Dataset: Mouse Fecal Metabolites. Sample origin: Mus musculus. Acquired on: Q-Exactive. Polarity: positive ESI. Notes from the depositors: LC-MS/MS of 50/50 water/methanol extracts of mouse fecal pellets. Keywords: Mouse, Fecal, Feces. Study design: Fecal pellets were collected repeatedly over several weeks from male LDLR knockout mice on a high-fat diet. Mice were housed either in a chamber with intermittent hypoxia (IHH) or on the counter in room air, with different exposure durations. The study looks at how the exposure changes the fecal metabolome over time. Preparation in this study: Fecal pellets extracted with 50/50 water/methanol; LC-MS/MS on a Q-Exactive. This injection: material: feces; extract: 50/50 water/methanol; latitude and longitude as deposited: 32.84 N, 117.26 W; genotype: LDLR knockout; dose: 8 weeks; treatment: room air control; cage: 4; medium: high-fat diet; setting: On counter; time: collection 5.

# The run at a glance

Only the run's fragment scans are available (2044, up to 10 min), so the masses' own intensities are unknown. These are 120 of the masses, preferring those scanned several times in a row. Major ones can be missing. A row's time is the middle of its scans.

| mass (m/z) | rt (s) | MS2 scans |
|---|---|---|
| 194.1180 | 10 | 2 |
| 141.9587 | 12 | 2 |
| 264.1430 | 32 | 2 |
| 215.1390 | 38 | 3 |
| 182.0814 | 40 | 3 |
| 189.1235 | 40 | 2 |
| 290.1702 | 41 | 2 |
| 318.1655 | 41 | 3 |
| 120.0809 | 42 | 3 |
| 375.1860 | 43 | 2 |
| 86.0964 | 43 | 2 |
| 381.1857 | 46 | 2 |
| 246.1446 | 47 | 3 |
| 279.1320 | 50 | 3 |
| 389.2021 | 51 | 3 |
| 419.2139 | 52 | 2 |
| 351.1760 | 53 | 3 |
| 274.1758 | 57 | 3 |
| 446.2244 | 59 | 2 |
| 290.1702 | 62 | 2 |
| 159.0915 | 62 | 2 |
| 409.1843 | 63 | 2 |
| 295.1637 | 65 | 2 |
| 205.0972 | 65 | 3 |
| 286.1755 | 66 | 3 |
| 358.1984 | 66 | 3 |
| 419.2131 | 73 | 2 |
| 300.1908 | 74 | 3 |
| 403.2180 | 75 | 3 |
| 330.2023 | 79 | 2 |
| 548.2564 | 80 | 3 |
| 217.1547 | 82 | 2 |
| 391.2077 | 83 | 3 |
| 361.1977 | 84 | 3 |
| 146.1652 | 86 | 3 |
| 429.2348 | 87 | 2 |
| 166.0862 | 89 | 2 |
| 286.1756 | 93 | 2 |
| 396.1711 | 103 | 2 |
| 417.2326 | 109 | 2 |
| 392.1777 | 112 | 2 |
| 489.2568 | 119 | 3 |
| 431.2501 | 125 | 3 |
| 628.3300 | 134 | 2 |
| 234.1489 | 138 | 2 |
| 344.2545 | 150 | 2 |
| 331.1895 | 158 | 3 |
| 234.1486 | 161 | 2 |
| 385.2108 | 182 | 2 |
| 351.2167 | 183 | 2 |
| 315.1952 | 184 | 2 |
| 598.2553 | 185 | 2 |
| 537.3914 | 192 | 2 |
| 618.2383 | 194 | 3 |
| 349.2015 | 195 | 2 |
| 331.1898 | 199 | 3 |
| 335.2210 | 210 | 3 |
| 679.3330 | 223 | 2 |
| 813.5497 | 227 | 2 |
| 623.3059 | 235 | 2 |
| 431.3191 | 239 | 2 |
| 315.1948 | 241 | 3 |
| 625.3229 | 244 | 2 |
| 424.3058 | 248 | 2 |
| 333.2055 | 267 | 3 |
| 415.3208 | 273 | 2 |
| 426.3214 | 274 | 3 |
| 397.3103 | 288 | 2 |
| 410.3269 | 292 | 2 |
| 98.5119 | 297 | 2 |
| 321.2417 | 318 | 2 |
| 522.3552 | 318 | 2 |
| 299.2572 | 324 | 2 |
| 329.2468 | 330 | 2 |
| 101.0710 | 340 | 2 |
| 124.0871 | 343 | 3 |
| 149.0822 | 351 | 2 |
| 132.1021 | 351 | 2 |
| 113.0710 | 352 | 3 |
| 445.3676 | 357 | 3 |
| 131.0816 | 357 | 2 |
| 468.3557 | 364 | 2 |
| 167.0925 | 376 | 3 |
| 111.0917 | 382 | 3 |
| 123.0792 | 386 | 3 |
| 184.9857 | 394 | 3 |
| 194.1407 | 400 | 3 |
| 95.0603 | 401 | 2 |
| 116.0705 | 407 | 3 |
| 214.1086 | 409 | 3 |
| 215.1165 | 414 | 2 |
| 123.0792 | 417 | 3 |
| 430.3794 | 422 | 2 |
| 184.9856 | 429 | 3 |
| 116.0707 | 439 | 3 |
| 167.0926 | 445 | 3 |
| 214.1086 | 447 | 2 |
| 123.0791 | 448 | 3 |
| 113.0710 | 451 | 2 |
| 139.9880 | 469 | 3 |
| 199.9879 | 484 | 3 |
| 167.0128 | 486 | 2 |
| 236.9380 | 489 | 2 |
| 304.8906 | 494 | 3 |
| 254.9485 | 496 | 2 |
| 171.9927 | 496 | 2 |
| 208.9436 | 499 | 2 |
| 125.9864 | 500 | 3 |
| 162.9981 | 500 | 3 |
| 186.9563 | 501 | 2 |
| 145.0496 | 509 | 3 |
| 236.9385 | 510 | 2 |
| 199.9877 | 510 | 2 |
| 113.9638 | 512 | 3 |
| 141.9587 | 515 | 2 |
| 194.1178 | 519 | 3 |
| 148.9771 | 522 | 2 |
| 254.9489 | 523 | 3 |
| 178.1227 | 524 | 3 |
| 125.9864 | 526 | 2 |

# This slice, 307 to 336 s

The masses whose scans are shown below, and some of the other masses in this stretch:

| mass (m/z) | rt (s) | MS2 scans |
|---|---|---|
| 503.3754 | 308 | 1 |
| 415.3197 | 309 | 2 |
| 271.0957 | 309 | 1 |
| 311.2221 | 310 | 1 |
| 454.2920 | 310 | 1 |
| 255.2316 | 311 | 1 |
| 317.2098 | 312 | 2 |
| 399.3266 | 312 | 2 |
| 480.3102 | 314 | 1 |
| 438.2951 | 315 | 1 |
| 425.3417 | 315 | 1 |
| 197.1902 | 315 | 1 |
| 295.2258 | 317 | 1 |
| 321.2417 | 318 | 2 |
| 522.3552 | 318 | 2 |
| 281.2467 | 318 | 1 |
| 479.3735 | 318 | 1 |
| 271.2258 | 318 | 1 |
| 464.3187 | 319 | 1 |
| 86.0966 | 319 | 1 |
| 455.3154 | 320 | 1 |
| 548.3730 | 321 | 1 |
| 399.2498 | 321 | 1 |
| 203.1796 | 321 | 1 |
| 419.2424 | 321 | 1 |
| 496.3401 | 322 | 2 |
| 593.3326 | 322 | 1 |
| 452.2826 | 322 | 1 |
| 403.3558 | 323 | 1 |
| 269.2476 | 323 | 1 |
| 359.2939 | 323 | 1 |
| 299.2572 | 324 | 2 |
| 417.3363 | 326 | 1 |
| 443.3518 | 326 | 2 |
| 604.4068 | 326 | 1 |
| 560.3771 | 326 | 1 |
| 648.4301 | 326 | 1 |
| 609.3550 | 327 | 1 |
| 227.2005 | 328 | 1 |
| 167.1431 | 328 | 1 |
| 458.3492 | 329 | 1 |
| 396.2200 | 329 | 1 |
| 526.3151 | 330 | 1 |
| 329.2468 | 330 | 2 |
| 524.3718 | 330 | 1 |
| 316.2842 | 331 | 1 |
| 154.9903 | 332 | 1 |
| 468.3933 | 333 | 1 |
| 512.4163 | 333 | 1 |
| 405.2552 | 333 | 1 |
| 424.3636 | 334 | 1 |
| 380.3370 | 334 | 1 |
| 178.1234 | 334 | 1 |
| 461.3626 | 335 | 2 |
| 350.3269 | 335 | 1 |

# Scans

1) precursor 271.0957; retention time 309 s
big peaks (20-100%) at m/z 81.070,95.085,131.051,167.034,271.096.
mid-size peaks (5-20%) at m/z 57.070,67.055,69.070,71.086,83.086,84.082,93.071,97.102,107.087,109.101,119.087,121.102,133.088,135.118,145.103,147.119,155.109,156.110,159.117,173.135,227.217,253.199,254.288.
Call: By mass alone: 159.117 C12H15+, 121.102 C9H13+, 109.101 C8H13+, 107.087 C8H11+, 95.085 C7H11+, 93.071 C7H9+, 84.082 C5H10N+, 83.086 C6H11+, 81.070 C6H9+, 71.086 C5H11+, 69.070 C5H9+, 67.055 C5H7+, 57.070 C4H9+. Commonly read as 84.082 (lysine or pipecolate immonium), though other structures fit. Formula candidates: C11H16ClN4O2+ 0.10. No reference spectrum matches.

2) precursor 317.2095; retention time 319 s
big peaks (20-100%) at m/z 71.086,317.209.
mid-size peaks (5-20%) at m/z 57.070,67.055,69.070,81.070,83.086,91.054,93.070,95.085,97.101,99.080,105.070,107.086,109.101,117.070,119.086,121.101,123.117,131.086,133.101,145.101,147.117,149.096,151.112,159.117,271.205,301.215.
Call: Ion C18H30NaO3+, likely [M+Na]+ of C18H30O3; structure open.
Annotated peaks: 57.070 C4H9+; 67.055 C5H7+; 69.070 C5H9+; 71.086 C5H11+; 81.070 C6H9+; 83.086 C6H11+; 91.054 C7H7+; 93.070 C7H9+; 95.085 C7H11+; 97.101 C7H13+; 99.080 C6H11O+; 105.070 C8H9+; 107.086 C8H11+; 109.101 C8H13+; 117.070 C9H9+; 119.086 C9H11+ (C9H19NaO3 lost); 121.101 C9H13+ (C9H17NaO3 lost); 123.117 C9H15+ (C9H15NaO3 lost); 131.086 C10H11+; 133.101 C10H13+ (C8H17NaO3 lost); 145.101 C11H13+; 147.117 C11H15+ (C7H15NaO3 lost); 149.096 C10H13O+ (C8H17NaO2 lost); 151.112 C10H15O+ (C8H15NaO2 lost); 159.117 C12H15+; 271.205 C17H28NaO+ (CH2O2 lost); 317.209 precursor

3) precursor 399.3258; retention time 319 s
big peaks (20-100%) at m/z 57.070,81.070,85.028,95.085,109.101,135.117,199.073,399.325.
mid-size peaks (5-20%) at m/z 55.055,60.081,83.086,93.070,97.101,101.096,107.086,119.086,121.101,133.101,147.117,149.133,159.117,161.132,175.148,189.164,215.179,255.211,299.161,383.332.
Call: Best ion formula, uncertain: C27H43O2+.
Structure candidates for C27H44O3 [M+H-H2O]+, most likely first: 0.17 3-hydroxy-5-cholestenoic acid, CC(CCCC(C)C1CCC2C3CC=C4CC(O)CCC4(C)C3CCC12C)C(=O)O; 0.83 not listed
Annotated peaks: 55.055 C4H7+; 57.070 C4H9+; 81.070 C6H9+; 83.086 C6H11+; 85.028 C4H5O2+; 93.070 C7H9+; 95.085 C7H11+; 97.101 C7H13+; 101.096 C6H13O+; 107.086 C8H11+; 109.101 C8H13+; 119.086 C9H11+; 121.101 C9H13+; 133.101 C10H13+; 135.117 C10H15+; 147.117 C11H15+; 149.133 C11H17+; 159.117 C12H15+; 161.132 C12H17+; 175.148 C13H19+; 189.164 C14H21+; 215.179 C16H23+ (C11H20O2 lost); 255.211 C19H27+ (C8H16O2 lost); 399.325 precursor

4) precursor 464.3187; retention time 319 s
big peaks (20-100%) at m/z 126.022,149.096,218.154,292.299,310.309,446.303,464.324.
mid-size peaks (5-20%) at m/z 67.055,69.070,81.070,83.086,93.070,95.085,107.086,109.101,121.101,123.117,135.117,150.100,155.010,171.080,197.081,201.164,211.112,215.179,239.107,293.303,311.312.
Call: By mass alone: 135.117 C10H15+, 123.117 C9H15+, 121.101 C9H13+, 109.101 C8H13+, 107.086 C8H11+, 95.085 C7H11+, 93.070 C7H9+, 83.086 C6H11+, 81.070 C6H9+, 69.070 C5H9+, 67.055 C5H7+. Formula: undetermined. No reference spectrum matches.

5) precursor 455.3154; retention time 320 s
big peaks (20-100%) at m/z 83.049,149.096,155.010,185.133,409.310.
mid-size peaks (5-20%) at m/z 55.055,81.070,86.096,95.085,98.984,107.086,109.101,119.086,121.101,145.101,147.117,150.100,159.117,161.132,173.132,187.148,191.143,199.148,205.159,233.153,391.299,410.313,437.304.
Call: Losses from the precursor: H2O to 437.304, CH2O2 to 409.310, CH2O2 + H2O to 391.299. By mass alone: 173.132 C13H17+, 161.132 C12H17+, 159.117 C12H15+, 147.117 C11H15+, 145.101 C11H13+, 121.101 C9H13+, 119.086 C9H11+, 109.101 C8H13+, 107.086 C8H11+, 95.085 C7H11+, 86.096 C5H12N+, 81.070 C6H9+, 55.055 C4H7+. Commonly read as 86.096 (leucine or isoleucine immonium), though other structures fit. Formula: undetermined. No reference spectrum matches.

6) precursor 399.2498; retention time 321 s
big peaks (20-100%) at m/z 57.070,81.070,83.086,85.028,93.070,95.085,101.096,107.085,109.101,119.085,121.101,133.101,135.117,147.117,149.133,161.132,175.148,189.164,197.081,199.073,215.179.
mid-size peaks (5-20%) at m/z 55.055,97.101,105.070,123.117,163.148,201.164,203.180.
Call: Likely Tri(butoxyethyl)phosphate, CCCCOCCOP(=O)(OCCOCCCC)OCCOCCCC (C18H39O7P, [M+H]+).
Structure candidates for C18H39O7P [M+H]+, most likely first: 0.83 Tri(butoxyethyl)phosphate, CCCCOCCOP(=O)(OCCOCCCC)OCCOCCCC; 0.17 not listed
Annotated peaks: 55.055 C4H7+; 57.070 C4H9+; 81.070 C6H9+; 83.086 C6H11+; 85.028 C4H5O2+; 93.070 C7H9+; 95.085 C7H11+; 97.101 C7H13+; 101.096 C6H13O+; 105.070 C8H9+; 107.085 C8H11+; 109.101 C8H13+; 119.085 C9H11+; 121.101 C9H13+; 123.117 C9H15+; 133.101 C10H13+; 135.117 C10H15+; 147.117 C11H15+; 149.133 C11H17+; 161.132 C12H17+; 163.148 C12H19+; 175.148 C13H19+; 189.164 C14H21+; 197.081 C10H13O4+; 199.073 C6H16O5P+; 201.164 C15H21+; 203.180 C15H23+; 215.179 C16H23+

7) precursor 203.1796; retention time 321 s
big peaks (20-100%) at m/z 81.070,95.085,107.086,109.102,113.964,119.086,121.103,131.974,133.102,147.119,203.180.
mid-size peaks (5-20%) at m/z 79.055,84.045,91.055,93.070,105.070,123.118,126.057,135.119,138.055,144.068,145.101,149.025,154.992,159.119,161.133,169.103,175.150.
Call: Composition C15H23+; not identified further.

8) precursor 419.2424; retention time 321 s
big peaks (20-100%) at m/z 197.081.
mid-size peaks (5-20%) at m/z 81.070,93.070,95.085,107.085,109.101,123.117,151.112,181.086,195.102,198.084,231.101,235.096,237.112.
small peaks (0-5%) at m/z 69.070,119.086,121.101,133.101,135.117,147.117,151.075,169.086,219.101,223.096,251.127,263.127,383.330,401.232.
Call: Ion C24H35O6+, likely [M+H]+ of C24H34O6; structure open. Likely class: Prenol lipids.
Structure candidates for C24H34O6 [M+H]+, most likely first: 0.11 COC1=C(OC)C(=O)C(CC=C(C)CCC=C(C)CCCC(C)C(=O)O)=C(C)C1=O (in silico); 0.89 not listed
Annotated peaks: 69.070 C5H9+; 81.070 C6H9+; 93.070 C7H9+; 95.085 C7H11+; 107.085 C8H11+; 109.101 C8H13+; 119.086 C9H11+; 123.117 C9H15+; 133.101 C10H13+; 151.075 C9H11O2+; 151.112 C10H15O+; 169.086 C9H13O3+; 181.086 C10H13O3+; 195.102 C11H15O3+; 197.081 C10H13O4+; 219.101 C13H15O3+; 231.101 C14H15O3+ (C10H20O3 lost); 235.096 C13H15O4+ (C11H20O2 lost); 237.112 C13H17O4+ (C11H18O2 lost); 401.232 C24H33O5+ (H2O lost)

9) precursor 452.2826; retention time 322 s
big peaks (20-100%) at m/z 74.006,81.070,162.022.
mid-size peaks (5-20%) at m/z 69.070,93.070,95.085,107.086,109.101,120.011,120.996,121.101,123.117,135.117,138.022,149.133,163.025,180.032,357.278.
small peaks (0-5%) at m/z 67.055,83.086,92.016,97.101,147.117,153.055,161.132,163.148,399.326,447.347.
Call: Tentatively CC(=O)NC(CS(=O)CC=C(C)CCC=C(C)CCC=C(C)CCC=C(C)C)C(=O)O (C25H41NO4S, [M+H]+).
Structure candidates for C25H41NO4S [M+H]+, most likely first: 0.52 CC(=O)NC(CS(=O)CC=C(C)CCC=C(C)CCC=C(C)CCC=C(C)C)C(=O)O; 0.48 not listed
Annotated peaks: 69.070 C5H9+; 74.006 C2H4NS+; 81.070 C6H9+; 83.086 C6H11+; 92.016 C2H6NOS+; 93.070 C7H9+; 95.085 C7H11+; 107.086 C8H11+; 109.101 C8H13+; 120.011 C3H6NO2S+; 120.996 C3H5O3S+; 121.101 C9H13+; 123.117 C9H15+; 135.117 C10H15+; 138.022 C3H8NO3S+; 149.133 C11H17+; 162.022 C5H8NO3S+; 163.148 C12H19+; 180.032 C5H10NO4S+; 357.278 C24H37O2+ (CH5NO2S lost)

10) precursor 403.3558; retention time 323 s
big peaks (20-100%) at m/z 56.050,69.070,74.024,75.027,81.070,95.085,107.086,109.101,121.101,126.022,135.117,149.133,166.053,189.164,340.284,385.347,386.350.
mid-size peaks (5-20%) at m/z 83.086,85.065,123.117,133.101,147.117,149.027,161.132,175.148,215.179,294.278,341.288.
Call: Composition C27H47O2+; not identified further. Likely class: Steroids and steroid derivatives.
Structure candidates for C27H46O2 [M+H]+, most likely first: 0.32 26-hydroxycholesterol, CC(CO)CCCC(C)C1CCC2C3CC=C4CC(O)CCC4(C)C3CCC12C; 0.08 cholest-5-ene-3beta,24-diol, CC(C)C(O)CCC(C)C1CCC2C3CC=C4CC(O)CCC4(C)C3CCC12C; 0.07 25-Hydroxycholesterol, CC(CCCC(C)(C)O)C1CCC2C3CC=C4CC(O)CCC4(C)C3CCC12C; 0.07 CCCC(O)C(C)C1CCC2C3CC=C4CC(O)(CC)CCC4(C)C3CCC12C; 0.06 CC(CCC(C)(C)O)C1CCC2C3CC=C4CC(C)(O)CCC4(C)C3CCC12C; 0.40 not listed
Annotated peaks: 69.070 C5H9+; 81.070 C6H9+; 83.086 C6H11+; 85.065 C5H9O+; 95.085 C7H11+; 107.086 C8H11+; 109.101 C8H13+; 121.101 C9H13+; 123.117 C9H15+; 133.101 C10H13+; 135.117 C10H15+; 147.117 C11H15+; 149.133 C11H17+; 161.132 C12H17+; 175.148 C13H19+; 189.164 C14H21+; 215.179 C16H23+ (C11H24O2 lost); 385.347 C27H45O+ (H2O lost)

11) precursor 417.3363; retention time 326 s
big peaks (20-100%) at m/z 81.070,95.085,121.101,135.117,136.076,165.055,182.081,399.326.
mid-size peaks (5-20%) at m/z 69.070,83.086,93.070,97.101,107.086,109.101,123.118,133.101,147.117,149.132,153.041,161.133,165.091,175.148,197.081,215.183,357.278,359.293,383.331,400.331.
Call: Composition C27H45O3+; not identified further. Likely class: Steroids and steroid derivatives.
Structure candidates, most likely first: 0.07 Calcitriol, C=C1C(=CC=C2CCCC3(C)C2CCC3C(C)CCCC(C)(C)O)CC(O)CC1O as [M+H]+; 0.06 3-hydroxy-5-cholestenoic acid, CC(CCCC(C)C1CCC2C3CC=C4CC(O)CCC4(C)C3CCC12C)C(=O)O as [M+H]+; 0.03 CC(CCC(O)C(C)C(=O)O)C1CCC2C3CCC4CC(O)CCC4(C)C3CCC12C as [M+H-H2O]+; 0.84 not listed
Annotated peaks: 69.070 C5H9+; 81.070 C6H9+; 83.086 C6H11+; 93.070 C7H9+; 95.085 C7H11+; 97.101 C7H13+; 107.086 C8H11+; 109.101 C8H13+; 121.101 C9H13+; 133.101 C10H13+; 135.117 C10H15+; 147.117 C11H15+; 149.132 C11H17+; 161.133 C12H17+; 165.055 C9H9O3+; 165.091 C10H13O2+; 175.148 C13H19+; 357.278 C24H37O2+ (C3H8O lost); 359.293 C24H39O2+ (C3H6O lost); 399.326 C27H43O2+ (H2O lost)

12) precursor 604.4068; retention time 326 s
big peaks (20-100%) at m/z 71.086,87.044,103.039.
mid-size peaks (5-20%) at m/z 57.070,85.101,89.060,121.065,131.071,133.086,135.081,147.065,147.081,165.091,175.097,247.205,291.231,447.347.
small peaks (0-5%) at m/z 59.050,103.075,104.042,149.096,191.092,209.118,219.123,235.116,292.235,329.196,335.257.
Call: [M+NH4]+ of C31H54O10; a weak lead is CCCCCCCCCc1ccc(OCCOCCOCCOCCOCCOCCOCCOCC(=O)O)cc1 or something close to it. Likely class: Phenol ethers.
Structure candidates for C31H54O10 [M+NH4]+, most likely first: 0.39 CCCCCCCCCc1ccc(OCCOCCOCCOCCOCCOCCOCCOCC(=O)O)cc1; 0.05 CCC(C)CCC(CC)c1ccc(OCCOCCOCCOCCOCCOCCOCCOCC(=O)O)cc1; 0.03 CCCCCCC(C)(C)c1ccc(OCCOCCOCCOCCOCCOCCOCCOCC(=O)O)cc1 (in silico); 0.53 not listed
Annotated peaks: 57.070 C4H9+; 59.050 C3H7O+; 71.086 C5H11+; 85.101 C6H13+; 87.044 C4H7O2+; 89.060 C4H9O2+; 103.039 C4H7O3+; 121.065 C8H9O+; 131.071 C6H11O3+; 133.086 C6H13O3+; 135.081 C9H11O+; 147.065 C6H11O4+; 147.081 C10H11O+; 165.091 C10H13O2+; 175.097 C8H15O4+; 235.116 C10H19O6+; 247.205 C17H27O+; 291.231 C19H31O2+; 447.347 C28H47O4+

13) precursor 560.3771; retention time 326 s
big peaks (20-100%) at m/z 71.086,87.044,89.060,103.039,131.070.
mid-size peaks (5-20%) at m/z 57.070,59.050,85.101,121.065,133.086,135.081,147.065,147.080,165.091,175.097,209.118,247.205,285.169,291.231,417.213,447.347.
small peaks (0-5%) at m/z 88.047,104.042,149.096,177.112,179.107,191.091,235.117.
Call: [M+NH4]+ of C29H50O9; a weak lead is CCCCCCCCCc1ccc(OCCOCCOCCOCCOCCOCCOCC(=O)O)cc1 or something close to it.
Structure candidates for C29H50O9 [M+NH4]+, most likely first: 0.36 CCCCCCCCCc1ccc(OCCOCCOCCOCCOCCOCCOCC(=O)O)cc1; 0.08 CCC(C)CCC(CC)c1ccc(OCCOCCOCCOCCOCCOCCOCC(=O)O)cc1; 0.56 not listed
Annotated peaks: 57.070 C4H9+; 59.050 C3H7O+; 71.086 C5H11+; 85.101 C6H13+; 87.044 C4H7O2+; 89.060 C4H9O2+; 103.039 C4H7O3+; 121.065 C8H9O+; 131.070 C6H11O3+; 133.086 C6H13O3+; 135.081 C9H11O+; 147.065 C6H11O4+; 147.080 C10H11O+; 165.091 C10H13O2+; 175.097 C8H15O4+; 179.107 C11H15O2+; 209.118 C12H17O3+; 235.117 C10H19O6+; 247.205 C17H27O+; 285.169 C15H25O5+; 291.231 C19H31O2+; 417.213 C20H33O9+ (C9H21N lost); 447.347 C28H47O4+

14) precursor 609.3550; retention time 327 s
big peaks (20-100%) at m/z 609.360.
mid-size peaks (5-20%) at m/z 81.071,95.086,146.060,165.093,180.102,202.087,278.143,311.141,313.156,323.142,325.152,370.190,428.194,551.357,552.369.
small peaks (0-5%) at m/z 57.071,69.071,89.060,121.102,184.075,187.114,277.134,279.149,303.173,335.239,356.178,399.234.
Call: Best ion formula, uncertain: C31H54NaO10+. Another ion of the same compound would help confirm this.

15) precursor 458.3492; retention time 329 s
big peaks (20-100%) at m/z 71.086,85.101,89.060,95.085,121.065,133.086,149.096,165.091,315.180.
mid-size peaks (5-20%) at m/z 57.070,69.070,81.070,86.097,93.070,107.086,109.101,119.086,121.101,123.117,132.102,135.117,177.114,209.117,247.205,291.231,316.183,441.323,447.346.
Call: Ion C25H48NO6+, likely [M+NH4]+ of C25H44O6; structure open. Likely class: Benzene and substituted derivatives.
Structure candidates for C25H44O6 [M+NH4]+, most likely first: 0.28 CCCCCCC(C)(C)c1ccc(OCCOCCOCCOCCOCCO)cc1; 0.14 CCCCCCCCCc1ccc(OCCOCCOCCOCCOCCO)cc1; 0.58 not listed
Annotated peaks: 57.070 C4H9+; 69.070 C5H9+; 71.086 C5H11+; 81.070 C6H9+; 85.101 C6H13+; 93.070 C7H9+; 95.085 C7H11+; 107.086 C8H11+; 109.101 C8H13+; 119.086 C9H11+; 121.065 C8H9O+; 121.101 C9H13+; 123.117 C9H15+; 135.117 C10H15+; 149.096 C10H13O+; 165.091 C10H13O2+; 209.117 C12H17O3+; 247.205 C17H27O+; 315.180 C16H27O6+ (C9H21N lost); 441.323 C25H45O6+ (NH3 lost)

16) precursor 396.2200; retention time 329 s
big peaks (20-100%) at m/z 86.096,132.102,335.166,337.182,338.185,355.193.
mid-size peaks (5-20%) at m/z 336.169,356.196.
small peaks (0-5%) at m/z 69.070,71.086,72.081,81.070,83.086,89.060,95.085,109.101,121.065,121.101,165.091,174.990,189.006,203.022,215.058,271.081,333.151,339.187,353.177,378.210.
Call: Formula candidates: C21H34NO4S+ 0.70. Top candidate: [M+H]+ of C21H33NO4S. Assuming C21H34NO4S+: fragments: 355.193 C19H31O4S+, 353.177 C19H29O4S+, 337.182 C19H29O3S+, 335.166 C19H27O3S+, 333.151 C19H25O3S+, 132.102 C6H14NO2+, 86.096 C5H12N+. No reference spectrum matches.

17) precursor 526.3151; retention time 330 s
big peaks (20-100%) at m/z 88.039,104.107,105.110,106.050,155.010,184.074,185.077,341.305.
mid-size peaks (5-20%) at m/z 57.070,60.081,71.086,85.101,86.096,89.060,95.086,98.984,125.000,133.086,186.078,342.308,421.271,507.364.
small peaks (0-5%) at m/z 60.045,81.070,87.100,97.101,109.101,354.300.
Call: A weak lead: LPS 18:0, C24H48NO9P, [M+H]+.
Annotated peaks: 57.070 C4H9+; 60.045 C2H6NO+; 60.081 C3H10N+; 71.086 C5H11+; 81.070 C6H9+; 85.101 C6H13+; 86.096 C5H12N+; 88.039 C3H6NO2+; 89.060 C4H9O2+; 95.086 C7H11+; 98.984 H4O4P+; 104.107 C5H14NO+; 106.050 C3H8NO3+; 109.101 C8H13+; 125.000 C2H6O4P+; 133.086 C6H13O3+; 155.010 C3H8O5P+; 184.074 C5H15NO4P+; 341.305 C21H41O3+ (C3H8NO6P lost); 354.300 C21H40NO3+ (C3H9O6P lost); 421.271 C21H42O6P+ (C3H7NO3 lost)

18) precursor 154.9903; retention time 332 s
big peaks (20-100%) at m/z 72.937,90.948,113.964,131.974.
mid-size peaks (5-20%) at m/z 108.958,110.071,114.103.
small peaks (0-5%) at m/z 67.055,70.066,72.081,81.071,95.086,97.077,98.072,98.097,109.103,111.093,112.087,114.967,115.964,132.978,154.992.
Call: Reads as inorganic or metal-containing ion.

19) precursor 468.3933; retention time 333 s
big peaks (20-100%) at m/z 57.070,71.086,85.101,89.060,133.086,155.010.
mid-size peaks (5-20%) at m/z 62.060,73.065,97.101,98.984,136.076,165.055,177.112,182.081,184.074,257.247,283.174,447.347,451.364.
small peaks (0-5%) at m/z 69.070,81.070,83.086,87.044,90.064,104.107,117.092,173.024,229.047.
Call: [M+NH4]+ of C24H50O7; a weak lead is Hexaethylene glycol monododecyl ether, CCCCCCCCCCCCOCCOCCOCCOCCOCCOCCO or something close to it.
Annotated peaks: 57.070 C4H9+; 69.070 C5H9+; 71.086 C5H11+; 73.065 C4H9O+; 81.070 C6H9+; 83.086 C6H11+; 85.101 C6H13+; 97.101 C7H13+; 257.247 C16H33O2+; 283.174 C12H27O7+ (C12H27N lost); 451.364 C24H51O7+ (NH3 lost)

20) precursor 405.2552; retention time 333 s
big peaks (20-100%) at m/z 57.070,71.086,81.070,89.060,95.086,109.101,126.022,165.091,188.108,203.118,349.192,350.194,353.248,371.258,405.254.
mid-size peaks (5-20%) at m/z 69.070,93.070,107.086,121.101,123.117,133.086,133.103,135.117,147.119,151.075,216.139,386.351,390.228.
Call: Ion C26H33N2O2+, likely [M+H]+ of C26H32N2O2; structure open. This scan alone may not settle the call.
Annotated peaks: 57.070 C4H9+; 69.070 C5H9+; 71.086 C5H11+; 81.070 C6H9+; 93.070 C7H9+; 95.086 C7H11+; 107.086 C8H11+; 109.101 C8H13+; 121.101 C9H13+; 123.117 C9H15+; 135.117 C10H15+; 151.075 C9H11O2+; 165.091 C10H13O2+; 188.108 C12H14NO+; 203.118 C12H15N2O+; 216.139 C14H18NO+ (C12H15NO lost); 349.192 C22H25N2O2+ (C4H8 lost); 390.228 C25H30N2O2+•; 405.254 precursor

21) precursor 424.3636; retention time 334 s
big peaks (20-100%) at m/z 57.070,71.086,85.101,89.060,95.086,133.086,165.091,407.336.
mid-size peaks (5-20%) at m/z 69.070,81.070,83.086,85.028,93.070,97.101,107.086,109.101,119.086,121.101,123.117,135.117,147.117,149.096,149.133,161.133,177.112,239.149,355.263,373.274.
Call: [M+NH4]+ of C22H46O6; a weak lead is Laureth-5, CCCCCCCCCCCCOCCOCCOCCOCCOCCO or something close to it.
Annotated peaks: 57.070 C4H9+; 69.070 C5H9+; 71.086 C5H11+; 81.070 C6H9+; 83.086 C6H11+; 85.028 C4H5O2+; 85.101 C6H13+; 93.070 C7H9+; 95.086 C7H11+; 97.101 C7H13+; 107.086 C8H11+; 109.101 C8H13+; 119.086 C9H11+; 121.101 C9H13+; 123.117 C9H15+; 135.117 C10H15+; 147.117 C11H15+; 149.096 C10H13O+; 149.133 C11H17+; 161.133 C12H17+; 165.091 C10H13O2+; 239.149 C10H23O6+ (C12H27N lost); 407.336 C22H47O6+ (NH3 lost)

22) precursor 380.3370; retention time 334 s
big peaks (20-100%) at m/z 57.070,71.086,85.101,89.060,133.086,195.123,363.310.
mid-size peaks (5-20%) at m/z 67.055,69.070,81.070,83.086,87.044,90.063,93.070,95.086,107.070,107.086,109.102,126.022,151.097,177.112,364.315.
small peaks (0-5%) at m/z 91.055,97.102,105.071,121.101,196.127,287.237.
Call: [M+NH4]+ of C20H42O5; probably 3,6,9,12-Tetraoxatetracosan-1-ol, CCCCCCCCCCCCOCCOCCOCCOCCO or a near isomer.
Annotated peaks: 57.070 C4H9+; 67.055 C5H7+; 69.070 C5H9+; 71.086 C5H11+; 81.070 C6H9+; 83.086 C6H11+; 85.101 C6H13+; 87.044 C4H7O2+; 91.055 C7H7+; 93.070 C7H9+; 95.086 C7H11+; 97.102 C7H13+; 105.071 C8H9+; 107.070 C4H11O3+; 107.086 C8H11+; 109.102 C8H13+; 121.101 C9H13+; 151.097 C6H15O4+; 195.123 C8H19O5+ (C12H27N lost); 363.310 C20H43O5+ (NH3 lost)

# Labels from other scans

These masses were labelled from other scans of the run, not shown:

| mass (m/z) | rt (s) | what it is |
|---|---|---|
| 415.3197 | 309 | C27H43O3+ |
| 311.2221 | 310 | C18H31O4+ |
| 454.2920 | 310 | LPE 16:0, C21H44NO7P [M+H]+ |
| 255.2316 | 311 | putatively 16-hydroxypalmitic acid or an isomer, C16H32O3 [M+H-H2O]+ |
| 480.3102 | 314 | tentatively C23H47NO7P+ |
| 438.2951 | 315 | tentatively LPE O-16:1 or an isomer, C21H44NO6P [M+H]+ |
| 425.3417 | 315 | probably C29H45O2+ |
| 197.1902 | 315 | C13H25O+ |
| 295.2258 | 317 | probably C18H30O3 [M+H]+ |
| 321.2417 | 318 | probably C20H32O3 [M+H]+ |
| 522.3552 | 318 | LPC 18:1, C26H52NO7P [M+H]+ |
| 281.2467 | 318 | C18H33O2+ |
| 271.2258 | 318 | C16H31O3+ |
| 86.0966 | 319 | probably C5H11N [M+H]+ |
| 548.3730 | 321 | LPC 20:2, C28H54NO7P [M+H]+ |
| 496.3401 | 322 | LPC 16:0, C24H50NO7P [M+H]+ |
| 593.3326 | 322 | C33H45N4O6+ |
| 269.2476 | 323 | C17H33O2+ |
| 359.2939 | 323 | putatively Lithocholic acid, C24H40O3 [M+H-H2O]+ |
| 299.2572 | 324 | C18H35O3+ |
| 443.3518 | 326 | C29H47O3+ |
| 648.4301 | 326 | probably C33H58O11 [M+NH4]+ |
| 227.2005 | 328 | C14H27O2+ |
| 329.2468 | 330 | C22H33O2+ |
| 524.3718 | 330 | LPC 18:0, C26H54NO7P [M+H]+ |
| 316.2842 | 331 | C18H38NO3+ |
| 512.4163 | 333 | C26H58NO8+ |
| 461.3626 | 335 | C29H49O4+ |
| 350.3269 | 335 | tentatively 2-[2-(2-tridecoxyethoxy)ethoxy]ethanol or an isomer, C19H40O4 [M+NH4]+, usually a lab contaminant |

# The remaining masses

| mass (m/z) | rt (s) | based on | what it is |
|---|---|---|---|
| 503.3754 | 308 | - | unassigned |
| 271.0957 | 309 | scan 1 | unassigned |
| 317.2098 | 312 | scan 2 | probably C18H30O3 [M+Na]+ |
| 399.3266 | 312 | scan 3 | tentatively C27H43O2+ |
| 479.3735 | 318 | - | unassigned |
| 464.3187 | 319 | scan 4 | unassigned |
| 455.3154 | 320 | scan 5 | unassigned |
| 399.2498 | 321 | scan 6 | likely Tri(butoxyethyl)phosphate, C18H39O7P [M+H]+, usually a lab contaminant |
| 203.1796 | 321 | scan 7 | probably C15H23+ |
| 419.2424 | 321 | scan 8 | probably C24H34O6 [M+H]+ |
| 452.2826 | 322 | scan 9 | tentatively CC(=O)NC(CS(=O)CC=C(C)CCC=C(C)CCC=C(C)CCC=C(C)C)C(=O)O, C25H41NO4S [M+H]+ |
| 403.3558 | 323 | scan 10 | C27H47O2+ |
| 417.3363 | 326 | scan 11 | C27H45O3+ |
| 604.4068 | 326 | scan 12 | tentatively CCCCCCCCCc1ccc(OCCOCCOCCOCCOCCOCCOCCOCC(=O)O)cc1 or an isomer, C31H54O10 [M+NH4]+, usually a lab contaminant |
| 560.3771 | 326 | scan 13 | tentatively CCCCCCCCCc1ccc(OCCOCCOCCOCCOCCOCCOCC(=O)O)cc1 or an isomer, C29H50O9 [M+NH4]+, usually a lab contaminant |
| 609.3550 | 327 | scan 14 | tentatively C31H54NaO10+ |
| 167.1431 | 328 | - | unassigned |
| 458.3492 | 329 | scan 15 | probably C25H44O6 [M+NH4]+ |
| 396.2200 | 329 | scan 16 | unassigned |
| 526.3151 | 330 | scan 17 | tentatively LPS 18:0, C24H48NO9P [M+H]+ |
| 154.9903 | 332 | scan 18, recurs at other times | probably an inorganic or metal-containing ion (perhaps background, or a peak's tail) |
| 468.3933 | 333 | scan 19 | tentatively Hexaethylene glycol monododecyl ether or an isomer, C24H50O7 [M+NH4]+, usually a lab contaminant |
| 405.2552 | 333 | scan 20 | probably C26H32N2O2 [M+H]+ |
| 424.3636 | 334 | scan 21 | tentatively Laureth-5 or an isomer, C22H46O6 [M+NH4]+, usually a lab contaminant |
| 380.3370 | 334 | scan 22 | likely 3,6,9,12-Tetraoxatetracosan-1-ol or an isomer, C20H42O5 [M+NH4]+, usually a lab contaminant |
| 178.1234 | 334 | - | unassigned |